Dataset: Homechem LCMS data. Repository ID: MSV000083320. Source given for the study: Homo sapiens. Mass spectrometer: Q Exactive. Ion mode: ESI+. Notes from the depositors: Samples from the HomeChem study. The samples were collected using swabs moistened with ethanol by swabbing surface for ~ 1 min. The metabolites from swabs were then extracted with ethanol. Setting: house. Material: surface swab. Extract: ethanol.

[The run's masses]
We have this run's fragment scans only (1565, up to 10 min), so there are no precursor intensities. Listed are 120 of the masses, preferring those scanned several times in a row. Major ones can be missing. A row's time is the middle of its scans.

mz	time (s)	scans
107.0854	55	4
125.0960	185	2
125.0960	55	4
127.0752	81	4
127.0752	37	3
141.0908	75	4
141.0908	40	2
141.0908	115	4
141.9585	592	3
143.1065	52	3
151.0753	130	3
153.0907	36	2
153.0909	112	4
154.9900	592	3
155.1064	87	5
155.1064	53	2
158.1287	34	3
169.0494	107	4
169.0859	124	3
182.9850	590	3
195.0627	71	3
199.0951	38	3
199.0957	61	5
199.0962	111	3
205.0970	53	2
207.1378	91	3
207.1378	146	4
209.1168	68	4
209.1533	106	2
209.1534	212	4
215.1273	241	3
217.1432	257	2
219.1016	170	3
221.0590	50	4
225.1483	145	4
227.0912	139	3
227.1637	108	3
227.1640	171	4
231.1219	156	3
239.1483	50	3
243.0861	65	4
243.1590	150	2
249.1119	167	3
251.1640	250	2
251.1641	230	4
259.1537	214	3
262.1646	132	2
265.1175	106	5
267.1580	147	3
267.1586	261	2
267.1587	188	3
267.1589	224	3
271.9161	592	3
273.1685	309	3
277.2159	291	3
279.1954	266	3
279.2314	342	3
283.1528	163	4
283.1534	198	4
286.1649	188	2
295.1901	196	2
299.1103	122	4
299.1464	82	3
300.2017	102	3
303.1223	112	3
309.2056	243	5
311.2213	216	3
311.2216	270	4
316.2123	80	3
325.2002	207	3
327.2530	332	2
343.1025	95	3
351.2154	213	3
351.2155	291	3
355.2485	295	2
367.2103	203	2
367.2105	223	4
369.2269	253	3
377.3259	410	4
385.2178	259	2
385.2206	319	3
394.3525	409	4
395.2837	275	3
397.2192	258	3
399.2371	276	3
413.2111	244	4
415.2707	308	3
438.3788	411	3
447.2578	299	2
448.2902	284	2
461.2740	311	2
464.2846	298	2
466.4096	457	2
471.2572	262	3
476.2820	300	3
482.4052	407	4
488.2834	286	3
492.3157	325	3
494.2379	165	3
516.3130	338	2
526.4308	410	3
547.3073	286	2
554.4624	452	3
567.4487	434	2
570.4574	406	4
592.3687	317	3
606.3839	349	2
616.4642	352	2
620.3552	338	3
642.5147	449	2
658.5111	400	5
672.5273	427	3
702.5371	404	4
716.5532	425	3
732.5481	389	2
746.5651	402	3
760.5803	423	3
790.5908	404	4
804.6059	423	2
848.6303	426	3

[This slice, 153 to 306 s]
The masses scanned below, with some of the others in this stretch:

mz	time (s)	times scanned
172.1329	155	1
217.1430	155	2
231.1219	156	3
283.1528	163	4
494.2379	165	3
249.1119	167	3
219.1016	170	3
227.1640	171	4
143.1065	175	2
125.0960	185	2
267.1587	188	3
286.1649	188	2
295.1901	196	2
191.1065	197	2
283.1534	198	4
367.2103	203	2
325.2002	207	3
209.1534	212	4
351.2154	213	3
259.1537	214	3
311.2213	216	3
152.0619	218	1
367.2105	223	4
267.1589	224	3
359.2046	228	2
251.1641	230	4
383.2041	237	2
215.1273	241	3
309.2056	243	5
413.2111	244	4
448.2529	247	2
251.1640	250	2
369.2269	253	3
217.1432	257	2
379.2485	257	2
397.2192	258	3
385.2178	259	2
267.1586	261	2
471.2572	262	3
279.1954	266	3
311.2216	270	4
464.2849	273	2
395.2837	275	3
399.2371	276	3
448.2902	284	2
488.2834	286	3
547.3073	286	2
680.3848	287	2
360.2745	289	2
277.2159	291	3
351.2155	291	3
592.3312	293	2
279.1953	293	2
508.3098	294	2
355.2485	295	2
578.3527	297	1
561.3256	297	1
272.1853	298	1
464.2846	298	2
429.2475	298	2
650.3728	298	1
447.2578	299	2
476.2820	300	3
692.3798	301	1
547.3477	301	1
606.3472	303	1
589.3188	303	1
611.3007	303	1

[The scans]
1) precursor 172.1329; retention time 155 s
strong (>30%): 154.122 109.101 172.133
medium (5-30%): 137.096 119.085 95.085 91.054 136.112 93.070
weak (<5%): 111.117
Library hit: gabapentin; C9H17NO2; [M+H]+; NCC1(CC(=O)O)CCCCC1. Compound class: Organic acids and derivatives > Carboxylic acids and derivatives.
Assigned peaks: 172.133 = precursor | 154.122 = C9H16NO+ | 137.096 = C9H13O+ | 136.112 = C9H14N+ | 119.085 = C9H11+ | 109.101 = C8H13+ | 95.085 = C7H11+ | 93.070 = C7H9+ | 91.054 = C7H7+

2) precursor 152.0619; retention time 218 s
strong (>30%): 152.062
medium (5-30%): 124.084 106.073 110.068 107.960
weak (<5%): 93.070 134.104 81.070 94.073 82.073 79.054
Unassigned.

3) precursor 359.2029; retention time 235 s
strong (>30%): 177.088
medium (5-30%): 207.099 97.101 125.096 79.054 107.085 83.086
Ion formula probably C14H27N6O5+. This ion alone may not settle the call.
Assigned peaks: 177.088 = C7H9N6+ | 107.085 = C8H11+ | 97.101 = C7H13+ | 83.086 = C6H11+ | 79.054 = C6H7+

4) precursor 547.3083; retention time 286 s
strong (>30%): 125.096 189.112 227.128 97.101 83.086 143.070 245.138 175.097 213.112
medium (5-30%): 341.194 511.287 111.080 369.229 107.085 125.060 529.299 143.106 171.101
Ion formula probably C27H47O11+.
Assigned peaks: 529.299 = C27H45O10+ | 341.194 = C18H29O6+ | 245.138 = C12H21O5+ | 227.128 = C12H19O4+ | 213.112 = C11H17O4+ | 189.112 = C9H17O4+ | 175.097 = C8H15O4+ | 171.101 = C9H15O3+ | 143.106 = C8H15O2+ | 143.070 = C7H11O3+ | 125.060 = C7H9O2+ | 111.080 = C7H11O+ | 107.085 = C8H11+ | 97.101 = C7H13+ | 83.086 = C6H11+

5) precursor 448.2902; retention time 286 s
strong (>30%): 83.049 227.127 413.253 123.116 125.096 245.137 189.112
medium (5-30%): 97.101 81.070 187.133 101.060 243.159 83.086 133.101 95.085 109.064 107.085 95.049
Ion formula probably C22H42NO8+.
Assigned peaks: 413.253 = C22H37O7+ | 245.137 = C12H21O5+ | 243.159 = C13H23O4+ | 227.127 = C12H19O4+ | 189.112 = C9H17O4+ | 187.133 = C10H19O3+ | 133.101 = C10H13+ | 123.116 = C9H15+ | 109.064 = C7H9O+ | 107.085 = C8H11+ | 101.060 = C5H9O2+ | 97.101 = C7H13+ | 95.085 = C7H11+ | 95.049 = C6H7O+ | 83.086 = C6H11+ | 83.049 = C5H7O+ | 81.070 = C6H9+

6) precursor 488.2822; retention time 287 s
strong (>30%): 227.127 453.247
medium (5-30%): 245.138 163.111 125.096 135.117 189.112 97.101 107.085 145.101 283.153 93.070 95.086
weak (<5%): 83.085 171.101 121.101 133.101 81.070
Small ions: 163.111 C11H15O+, 145.101 C11H13+, 135.117 C10H15+, 107.085 C8H11+, 97.101 C7H13+, 95.086 C7H11+, 93.070 C7H9+.

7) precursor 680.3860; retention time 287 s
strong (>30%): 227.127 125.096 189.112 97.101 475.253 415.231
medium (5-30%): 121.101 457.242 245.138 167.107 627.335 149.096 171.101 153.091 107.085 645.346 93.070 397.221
Ion formula probably C32H58NO14+.
Assigned peaks: 645.346 = C32H53O13+ | 627.335 = C32H51O12+ | 475.253 = C23H39O10+ | 457.242 = C23H37O9+ | 415.231 = C21H35O8+ | 397.221 = C21H33O7+ | 245.138 = C12H21O5+ | 227.127 = C12H19O4+ | 189.112 = C9H17O4+ | 171.101 = C9H15O3+ | 167.107 = C10H15O2+ | 153.091 = C9H13O2+ | 149.096 = C10H13O+ | 121.101 = C9H13+ | 107.085 = C8H11+ | 97.101 = C7H13+ | 93.070 = C7H9+

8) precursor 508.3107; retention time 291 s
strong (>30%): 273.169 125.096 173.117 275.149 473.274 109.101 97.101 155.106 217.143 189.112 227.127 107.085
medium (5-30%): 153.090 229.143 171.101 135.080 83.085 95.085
Ion C24H46NO10+, likely [M+NH4]+ of C24H42O10; structure open.
Assigned peaks: 473.274 = C24H41O9+ | 275.149 = C13H23O6+ | 273.169 = C14H25O5+ | 229.143 = C12H21O4+ | 227.127 = C12H19O4+ | 217.143 = C11H21O4+ | 189.112 = C9H17O4+ | 173.117 = C9H17O3+ | 171.101 = C9H15O3+ | 155.106 = C9H15O2+ | 153.090 = C9H13O2+ | 109.101 = C8H13+ | 107.085 = C8H11+ | 97.101 = C7H13+ | 95.085 = C7H11+ | 83.085 = C6H11+

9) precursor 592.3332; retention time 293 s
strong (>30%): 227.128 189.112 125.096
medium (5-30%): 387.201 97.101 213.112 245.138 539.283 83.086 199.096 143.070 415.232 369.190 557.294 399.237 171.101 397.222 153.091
Ion formula probably C28H50NO12+.
Assigned peaks: 557.294 = C28H45O11+ | 539.283 = C28H43O10+ | 415.232 = C21H35O8+ | 399.237 = C21H35O7+ | 397.222 = C21H33O7+ | 387.201 = C19H31O8+ | 369.190 = C19H29O7+ | 245.138 = C12H21O5+ | 227.128 = C12H19O4+ | 213.112 = C11H17O4+ | 199.096 = C10H15O4+ | 189.112 = C9H17O4+ | 171.101 = C9H15O3+ | 153.091 = C9H13O2+ | 143.070 = C7H11O3+ | 97.101 = C7H13+ | 83.086 = C6H11+

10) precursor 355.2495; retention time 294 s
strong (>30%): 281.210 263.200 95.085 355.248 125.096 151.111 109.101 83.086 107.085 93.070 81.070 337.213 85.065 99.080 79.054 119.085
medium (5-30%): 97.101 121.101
Ion C20H35O5+, likely [M+H]+ of C20H34O5; structure open.
Assigned peaks: 355.248 = precursor | 281.210 = C17H29O3+ | 263.200 = C17H27O2+ | 151.111 = C10H15O+ | 121.101 = C9H13+ | 119.085 = C9H11+ | 109.101 = C8H13+ | 107.085 = C8H11+ | 99.080 = C6H11O+ | 97.101 = C7H13+ | 95.085 = C7H11+ | 93.070 = C7H9+ | 85.065 = C5H9O+ | 83.086 = C6H11+ | 81.070 = C6H9+ | 79.054 = C6H7+

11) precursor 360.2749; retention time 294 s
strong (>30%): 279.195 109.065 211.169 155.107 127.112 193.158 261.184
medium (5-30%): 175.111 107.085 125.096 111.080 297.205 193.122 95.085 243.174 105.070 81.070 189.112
Candidate ion formulas, none certain: C19H38NO5+, score 0.72. If C19H38NO5+: fragment formulas: 297.205 C17H29O4+, 279.195 C17H27O3+, 261.184 C17H25O2+, 243.174 C17H23O+, 211.169 C13H23O2+, 193.158 C13H21O+, 193.122 C12H17O2+, 189.112 C9H17O4+, 175.111 C12H15O+, 155.107 C9H15O2+, 127.112 C8H15O+, 111.080 C7H11O+, 109.065 C7H9O+, 107.085 C8H11+, 105.070 C8H9+, 95.085 C7H11+, 81.070 C6H9+.

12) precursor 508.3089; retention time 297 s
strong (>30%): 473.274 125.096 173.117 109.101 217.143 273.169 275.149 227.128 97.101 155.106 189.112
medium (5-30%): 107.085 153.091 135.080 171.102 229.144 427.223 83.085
Ion C24H46NO10+, likely [M+NH4]+ of C24H42O10; structure open.
Assigned peaks: 473.274 = C24H41O9+ | 275.149 = C13H23O6+ | 273.169 = C14H25O5+ | 229.144 = C12H21O4+ | 227.128 = C12H19O4+ | 217.143 = C11H21O4+ | 189.112 = C9H17O4+ | 173.117 = C9H17O3+ | 171.102 = C9H15O3+ | 155.106 = C9H15O2+ | 153.091 = C9H13O2+ | 109.101 = C8H13+ | 107.085 = C8H11+ | 97.101 = C7H13+ | 83.085 = C6H11+

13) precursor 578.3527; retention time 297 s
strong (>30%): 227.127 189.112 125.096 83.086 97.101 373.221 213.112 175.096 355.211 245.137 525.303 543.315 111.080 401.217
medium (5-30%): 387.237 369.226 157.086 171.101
Ion formula probably C28H52NO11+.
Assigned peaks: 543.315 = C28H47O10+ | 525.303 = C28H45O9+ | 401.217 = C20H33O8+ | 387.237 = C20H35O7+ | 373.221 = C19H33O7+ | 369.226 = C20H33O6+ | 355.211 = C19H31O6+ | 245.137 = C12H21O5+ | 227.127 = C12H19O4+ | 213.112 = C11H17O4+ | 189.112 = C9H17O4+ | 175.096 = C8H15O4+ | 171.101 = C9H15O3+ | 157.086 = C8H13O3+ | 111.080 = C7H11O+ | 97.101 = C7H13+ | 83.086 = C6H11+

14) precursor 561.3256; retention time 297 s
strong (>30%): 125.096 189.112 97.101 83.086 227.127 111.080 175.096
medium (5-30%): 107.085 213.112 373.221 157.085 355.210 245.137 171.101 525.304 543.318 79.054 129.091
Ion formula probably C28H49O11+.
Assigned peaks: 543.318 = C28H47O10+ | 525.304 = C28H45O9+ | 373.221 = C19H33O7+ | 355.210 = C19H31O6+ | 227.127 = C12H19O4+ | 213.112 = C11H17O4+ | 189.112 = C9H17O4+ | 175.096 = C8H15O4+ | 171.101 = C9H15O3+ | 157.085 = C8H13O3+ | 129.091 = C7H13O2+ | 111.080 = C7H11O+ | 107.085 = C8H11+ | 97.101 = C7H13+ | 83.086 = C6H11+ | 79.054 = C6H7+

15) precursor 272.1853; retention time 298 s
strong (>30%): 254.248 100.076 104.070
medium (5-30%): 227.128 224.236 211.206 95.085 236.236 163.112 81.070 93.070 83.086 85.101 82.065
Ion formula probably C14H26NO4+.
Assigned peaks: 227.128 = C12H19O4+ | 163.112 = C11H15O+ | 104.070 = C4H10NO2+ | 100.076 = C5H10NO+ | 95.085 = C7H11+ | 93.070 = C7H9+ | 85.101 = C6H13+ | 83.086 = C6H11+ | 82.065 = C5H8N+ | 81.070 = C6H9+

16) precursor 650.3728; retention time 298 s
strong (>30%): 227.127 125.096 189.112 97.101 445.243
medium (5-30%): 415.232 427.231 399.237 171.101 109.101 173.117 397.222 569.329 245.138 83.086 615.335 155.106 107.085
Ion formula probably C31H56NO13+.
Assigned peaks: 615.335 = C31H51O12+ | 569.329 = C30H49O10+ | 445.243 = C22H37O9+ | 427.231 = C22H35O8+ | 415.232 = C21H35O8+ | 399.237 = C21H35O7+ | 397.222 = C21H33O7+ | 245.138 = C12H21O5+ | 227.127 = C12H19O4+ | 189.112 = C9H17O4+ | 173.117 = C9H17O3+ | 171.101 = C9H15O3+ | 155.106 = C9H15O2+ | 109.101 = C8H13+ | 107.085 = C8H11+ | 97.101 = C7H13+ | 83.086 = C6H11+

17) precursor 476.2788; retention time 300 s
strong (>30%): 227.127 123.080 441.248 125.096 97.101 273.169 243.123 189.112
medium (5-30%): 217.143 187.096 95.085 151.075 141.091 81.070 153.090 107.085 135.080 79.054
Small ions: 141.091 C8H13O2+, 123.080 C8H11O+, 107.085 C8H11+, 97.101 C7H13+, 95.085 C7H11+, 81.070 C6H9+, 79.054 C6H7+.

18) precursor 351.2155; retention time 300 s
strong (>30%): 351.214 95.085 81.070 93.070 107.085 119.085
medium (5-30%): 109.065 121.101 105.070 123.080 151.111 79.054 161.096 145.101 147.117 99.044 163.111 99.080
Ion formula probably C18H32NaO5+.
Assigned peaks: 351.214 = precursor | 163.111 = C11H15O+ | 161.096 = C11H13O+ | 151.111 = C10H15O+ | 147.117 = C11H15+ | 145.101 = C11H13+ | 123.080 = C8H11O+ | 121.101 = C9H13+ | 119.085 = C9H11+ | 109.065 = C7H9O+ | 107.085 = C8H11+ | 105.070 = C8H9+ | 99.080 = C6H11O+ | 99.044 = C5H7O2+ | 95.085 = C7H11+ | 93.070 = C7H9+ | 81.070 = C6H9+ | 79.054 = C6H7+

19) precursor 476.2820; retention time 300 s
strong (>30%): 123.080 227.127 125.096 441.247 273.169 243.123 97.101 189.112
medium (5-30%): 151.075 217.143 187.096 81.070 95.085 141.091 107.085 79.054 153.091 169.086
Small ions: 141.091 C8H13O2+, 123.080 C8H11O+, 107.085 C8H11+, 97.101 C7H13+, 95.085 C7H11+, 81.070 C6H9+, 79.054 C6H7+.

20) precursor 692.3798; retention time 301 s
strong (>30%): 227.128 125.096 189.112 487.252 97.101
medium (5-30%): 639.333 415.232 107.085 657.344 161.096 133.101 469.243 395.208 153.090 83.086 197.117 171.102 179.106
Neutral losses: H2O + NH3 to 657.344. Small ions: 171.102 C9H15O3+, 133.101 C10H13+, 107.085 C8H11+, 97.101 C7H13+, 83.086 C6H11+. Candidate ion formulas, none certain: C40H54NO9+, score 0.23.

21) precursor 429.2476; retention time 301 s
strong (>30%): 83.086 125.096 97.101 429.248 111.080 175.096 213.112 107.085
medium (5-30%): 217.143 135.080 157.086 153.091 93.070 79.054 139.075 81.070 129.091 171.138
Ion formula probably C22H37O8+.
Assigned peaks: 429.248 = precursor | 217.143 = C11H21O4+ | 213.112 = C11H17O4+ | 175.096 = C8H15O4+ | 171.138 = C10H19O2+ | 157.086 = C8H13O3+ | 153.091 = C9H13O2+ | 139.075 = C8H11O2+ | 129.091 = C7H13O2+ | 111.080 = C7H11O+ | 107.085 = C8H11+ | 97.101 = C7H13+ | 93.070 = C7H9+ | 83.086 = C6H11+ | 81.070 = C6H9+ | 79.054 = C6H7+

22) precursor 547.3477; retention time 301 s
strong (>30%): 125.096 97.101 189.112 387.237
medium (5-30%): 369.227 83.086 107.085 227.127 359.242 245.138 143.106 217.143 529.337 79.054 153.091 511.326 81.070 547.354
Ion C28H51O10+, likely [M+H]+ of C28H50O10; structure open.
Assigned peaks: 529.337 = C28H49O9+ | 511.326 = C28H47O8+ | 387.237 = C20H35O7+ | 369.227 = C20H33O6+ | 359.242 = C19H35O6+ | 245.138 = C12H21O5+ | 227.127 = C12H19O4+ | 217.143 = C11H21O4+ | 189.112 = C9H17O4+ | 153.091 = C9H13O2+ | 143.106 = C8H15O2+ | 107.085 = C8H11+ | 97.101 = C7H13+ | 83.086 = C6H11+ | 81.070 = C6H9+ | 79.054 = C6H7+

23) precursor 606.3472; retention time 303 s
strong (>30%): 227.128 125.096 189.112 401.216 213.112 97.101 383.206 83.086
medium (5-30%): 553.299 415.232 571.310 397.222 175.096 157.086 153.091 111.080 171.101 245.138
Ion formula probably C29H52NO12+.
Assigned peaks: 571.310 = C29H47O11+ | 553.299 = C29H45O10+ | 415.232 = C21H35O8+ | 401.216 = C20H33O8+ | 397.222 = C21H33O7+ | 383.206 = C20H31O7+ | 245.138 = C12H21O5+ | 227.128 = C12H19O4+ | 213.112 = C11H17O4+ | 189.112 = C9H17O4+ | 175.096 = C8H15O4+ | 171.101 = C9H15O3+ | 157.086 = C8H13O3+ | 153.091 = C9H13O2+ | 111.080 = C7H11O+ | 97.101 = C7H13+ | 83.086 = C6H11+

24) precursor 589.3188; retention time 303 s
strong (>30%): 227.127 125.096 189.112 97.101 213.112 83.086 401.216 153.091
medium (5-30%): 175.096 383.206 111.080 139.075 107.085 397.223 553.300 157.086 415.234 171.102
Ion formula probably C29H49O12+.
Assigned peaks: 553.300 = C29H45O10+ | 415.234 = C21H35O8+ | 401.216 = C20H33O8+ | 397.223 = C21H33O7+ | 383.206 = C20H31O7+ | 227.127 = C12H19O4+ | 213.112 = C11H17O4+ | 189.112 = C9H17O4+ | 175.096 = C8H15O4+ | 171.102 = C9H15O3+ | 157.086 = C8H13O3+ | 153.091 = C9H13O2+ | 139.075 = C8H11O2+ | 111.080 = C7H11O+ | 107.085 = C8H11+ | 97.101 = C7H13+ | 83.086 = C6H11+

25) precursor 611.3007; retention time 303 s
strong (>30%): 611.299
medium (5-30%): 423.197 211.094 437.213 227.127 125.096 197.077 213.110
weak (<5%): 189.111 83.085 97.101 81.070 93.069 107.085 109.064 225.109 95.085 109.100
Ion formula probably C29H48NaO12+.
Assigned peaks: 611.299 = precursor | 437.213 = C21H34NaO8+ | 423.197 = C20H32NaO8+ | 227.127 = C12H19O4+ | 225.109 = C10H18NaO4+ | 213.110 = C9H18NaO4+ | 211.094 = C9H16NaO4+ | 197.077 = C8H14NaO4+ | 189.111 = C9H17O4+ | 109.100 = C8H13+ | 109.064 = C7H9O+ | 107.085 = C8H11+ | 97.101 = C7H13+ | 95.085 = C7H11+ | 93.069 = C7H9+ | 83.085 = C6H11+ | 81.070 = C6H9+

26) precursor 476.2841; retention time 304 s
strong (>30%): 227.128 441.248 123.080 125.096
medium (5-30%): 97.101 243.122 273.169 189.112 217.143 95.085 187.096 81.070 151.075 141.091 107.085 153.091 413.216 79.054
Neutral losses: H2O + NH3 to 441.248. Candidate ion formulas, none certain: C23H42NO9+, score 0.68. If right, neutral C23H38O9, [M+NH4]+. If C23H42NO9+: assigned product ions: 441.248 C23H37O8+, 413.216 C21H33O8+, 273.169 C14H25O5+, 243.122 C12H19O5+, 227.128 C12H19O4+, 217.143 C11H21O4+, 189.112 C9H17O4+, 187.096 C9H15O4+, 153.091 C9H13O2+, 151.075 C9H11O2+, 141.091 C8H13O2+, 123.080 C8H11O+, 107.085 C8H11+, 97.101 C7H13+, 95.085 C7H11+, 81.070 C6H9+, 79.054 C6H7+.

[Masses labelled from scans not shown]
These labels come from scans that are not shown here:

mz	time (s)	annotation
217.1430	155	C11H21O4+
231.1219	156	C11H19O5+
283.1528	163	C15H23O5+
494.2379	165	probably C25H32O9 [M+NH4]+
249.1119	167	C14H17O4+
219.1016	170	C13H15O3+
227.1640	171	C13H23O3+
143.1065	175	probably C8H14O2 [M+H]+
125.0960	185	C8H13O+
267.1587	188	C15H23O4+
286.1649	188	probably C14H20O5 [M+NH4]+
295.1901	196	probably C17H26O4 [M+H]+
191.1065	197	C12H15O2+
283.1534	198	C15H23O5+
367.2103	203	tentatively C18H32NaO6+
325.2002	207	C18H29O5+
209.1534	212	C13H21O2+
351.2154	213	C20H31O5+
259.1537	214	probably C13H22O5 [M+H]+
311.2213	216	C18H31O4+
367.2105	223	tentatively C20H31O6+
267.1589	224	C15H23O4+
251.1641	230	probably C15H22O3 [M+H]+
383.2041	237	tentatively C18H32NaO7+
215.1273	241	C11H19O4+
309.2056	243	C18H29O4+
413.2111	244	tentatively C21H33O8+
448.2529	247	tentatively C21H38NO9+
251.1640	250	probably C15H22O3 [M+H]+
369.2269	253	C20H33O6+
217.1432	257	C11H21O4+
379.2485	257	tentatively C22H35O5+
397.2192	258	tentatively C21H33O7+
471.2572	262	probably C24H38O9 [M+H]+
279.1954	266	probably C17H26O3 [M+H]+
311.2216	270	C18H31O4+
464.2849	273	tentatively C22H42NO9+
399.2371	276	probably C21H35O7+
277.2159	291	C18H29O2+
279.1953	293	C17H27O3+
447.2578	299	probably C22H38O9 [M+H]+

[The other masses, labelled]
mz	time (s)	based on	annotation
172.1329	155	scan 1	putatively gabapentin, C9H17NO2 [M+H]+
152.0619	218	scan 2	unknown
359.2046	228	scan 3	tentatively C14H27N6O5+
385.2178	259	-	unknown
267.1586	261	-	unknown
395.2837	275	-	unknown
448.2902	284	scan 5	tentatively C22H42NO8+
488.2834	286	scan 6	unknown
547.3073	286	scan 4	tentatively C27H47O11+
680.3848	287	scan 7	tentatively C32H58NO14+
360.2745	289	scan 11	unknown
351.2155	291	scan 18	tentatively C18H32NaO5+
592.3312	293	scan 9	tentatively C28H50NO12+
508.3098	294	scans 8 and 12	probably C24H42O10 [M+NH4]+
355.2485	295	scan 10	probably C20H34O5 [M+H]+
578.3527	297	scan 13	tentatively C28H52NO11+
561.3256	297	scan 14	tentatively C28H49O11+
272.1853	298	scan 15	tentatively C14H26NO4+
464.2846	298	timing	probably [M+NH4]+ of the molecule that gives 447.2578 (C22H38O9)
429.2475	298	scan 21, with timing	probably [M+H-H2O]+ of the molecule that gives 447.2578 (C22H38O9)
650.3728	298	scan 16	tentatively C31H56NO13+
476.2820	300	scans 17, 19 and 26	unknown
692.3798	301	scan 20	unknown
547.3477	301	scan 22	probably C28H50O10 [M+H]+
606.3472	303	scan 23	tentatively C29H52NO12+
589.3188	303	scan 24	tentatively C29H49O12+
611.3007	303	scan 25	tentatively C29H48NaO12+

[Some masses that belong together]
- At 299 s, 3 masses probably come from one molecule, C22H38O9: 447.2578 [M+H]+, 464.2846 [M+NH4]+ and 429.2475 [M+H-H2O]+.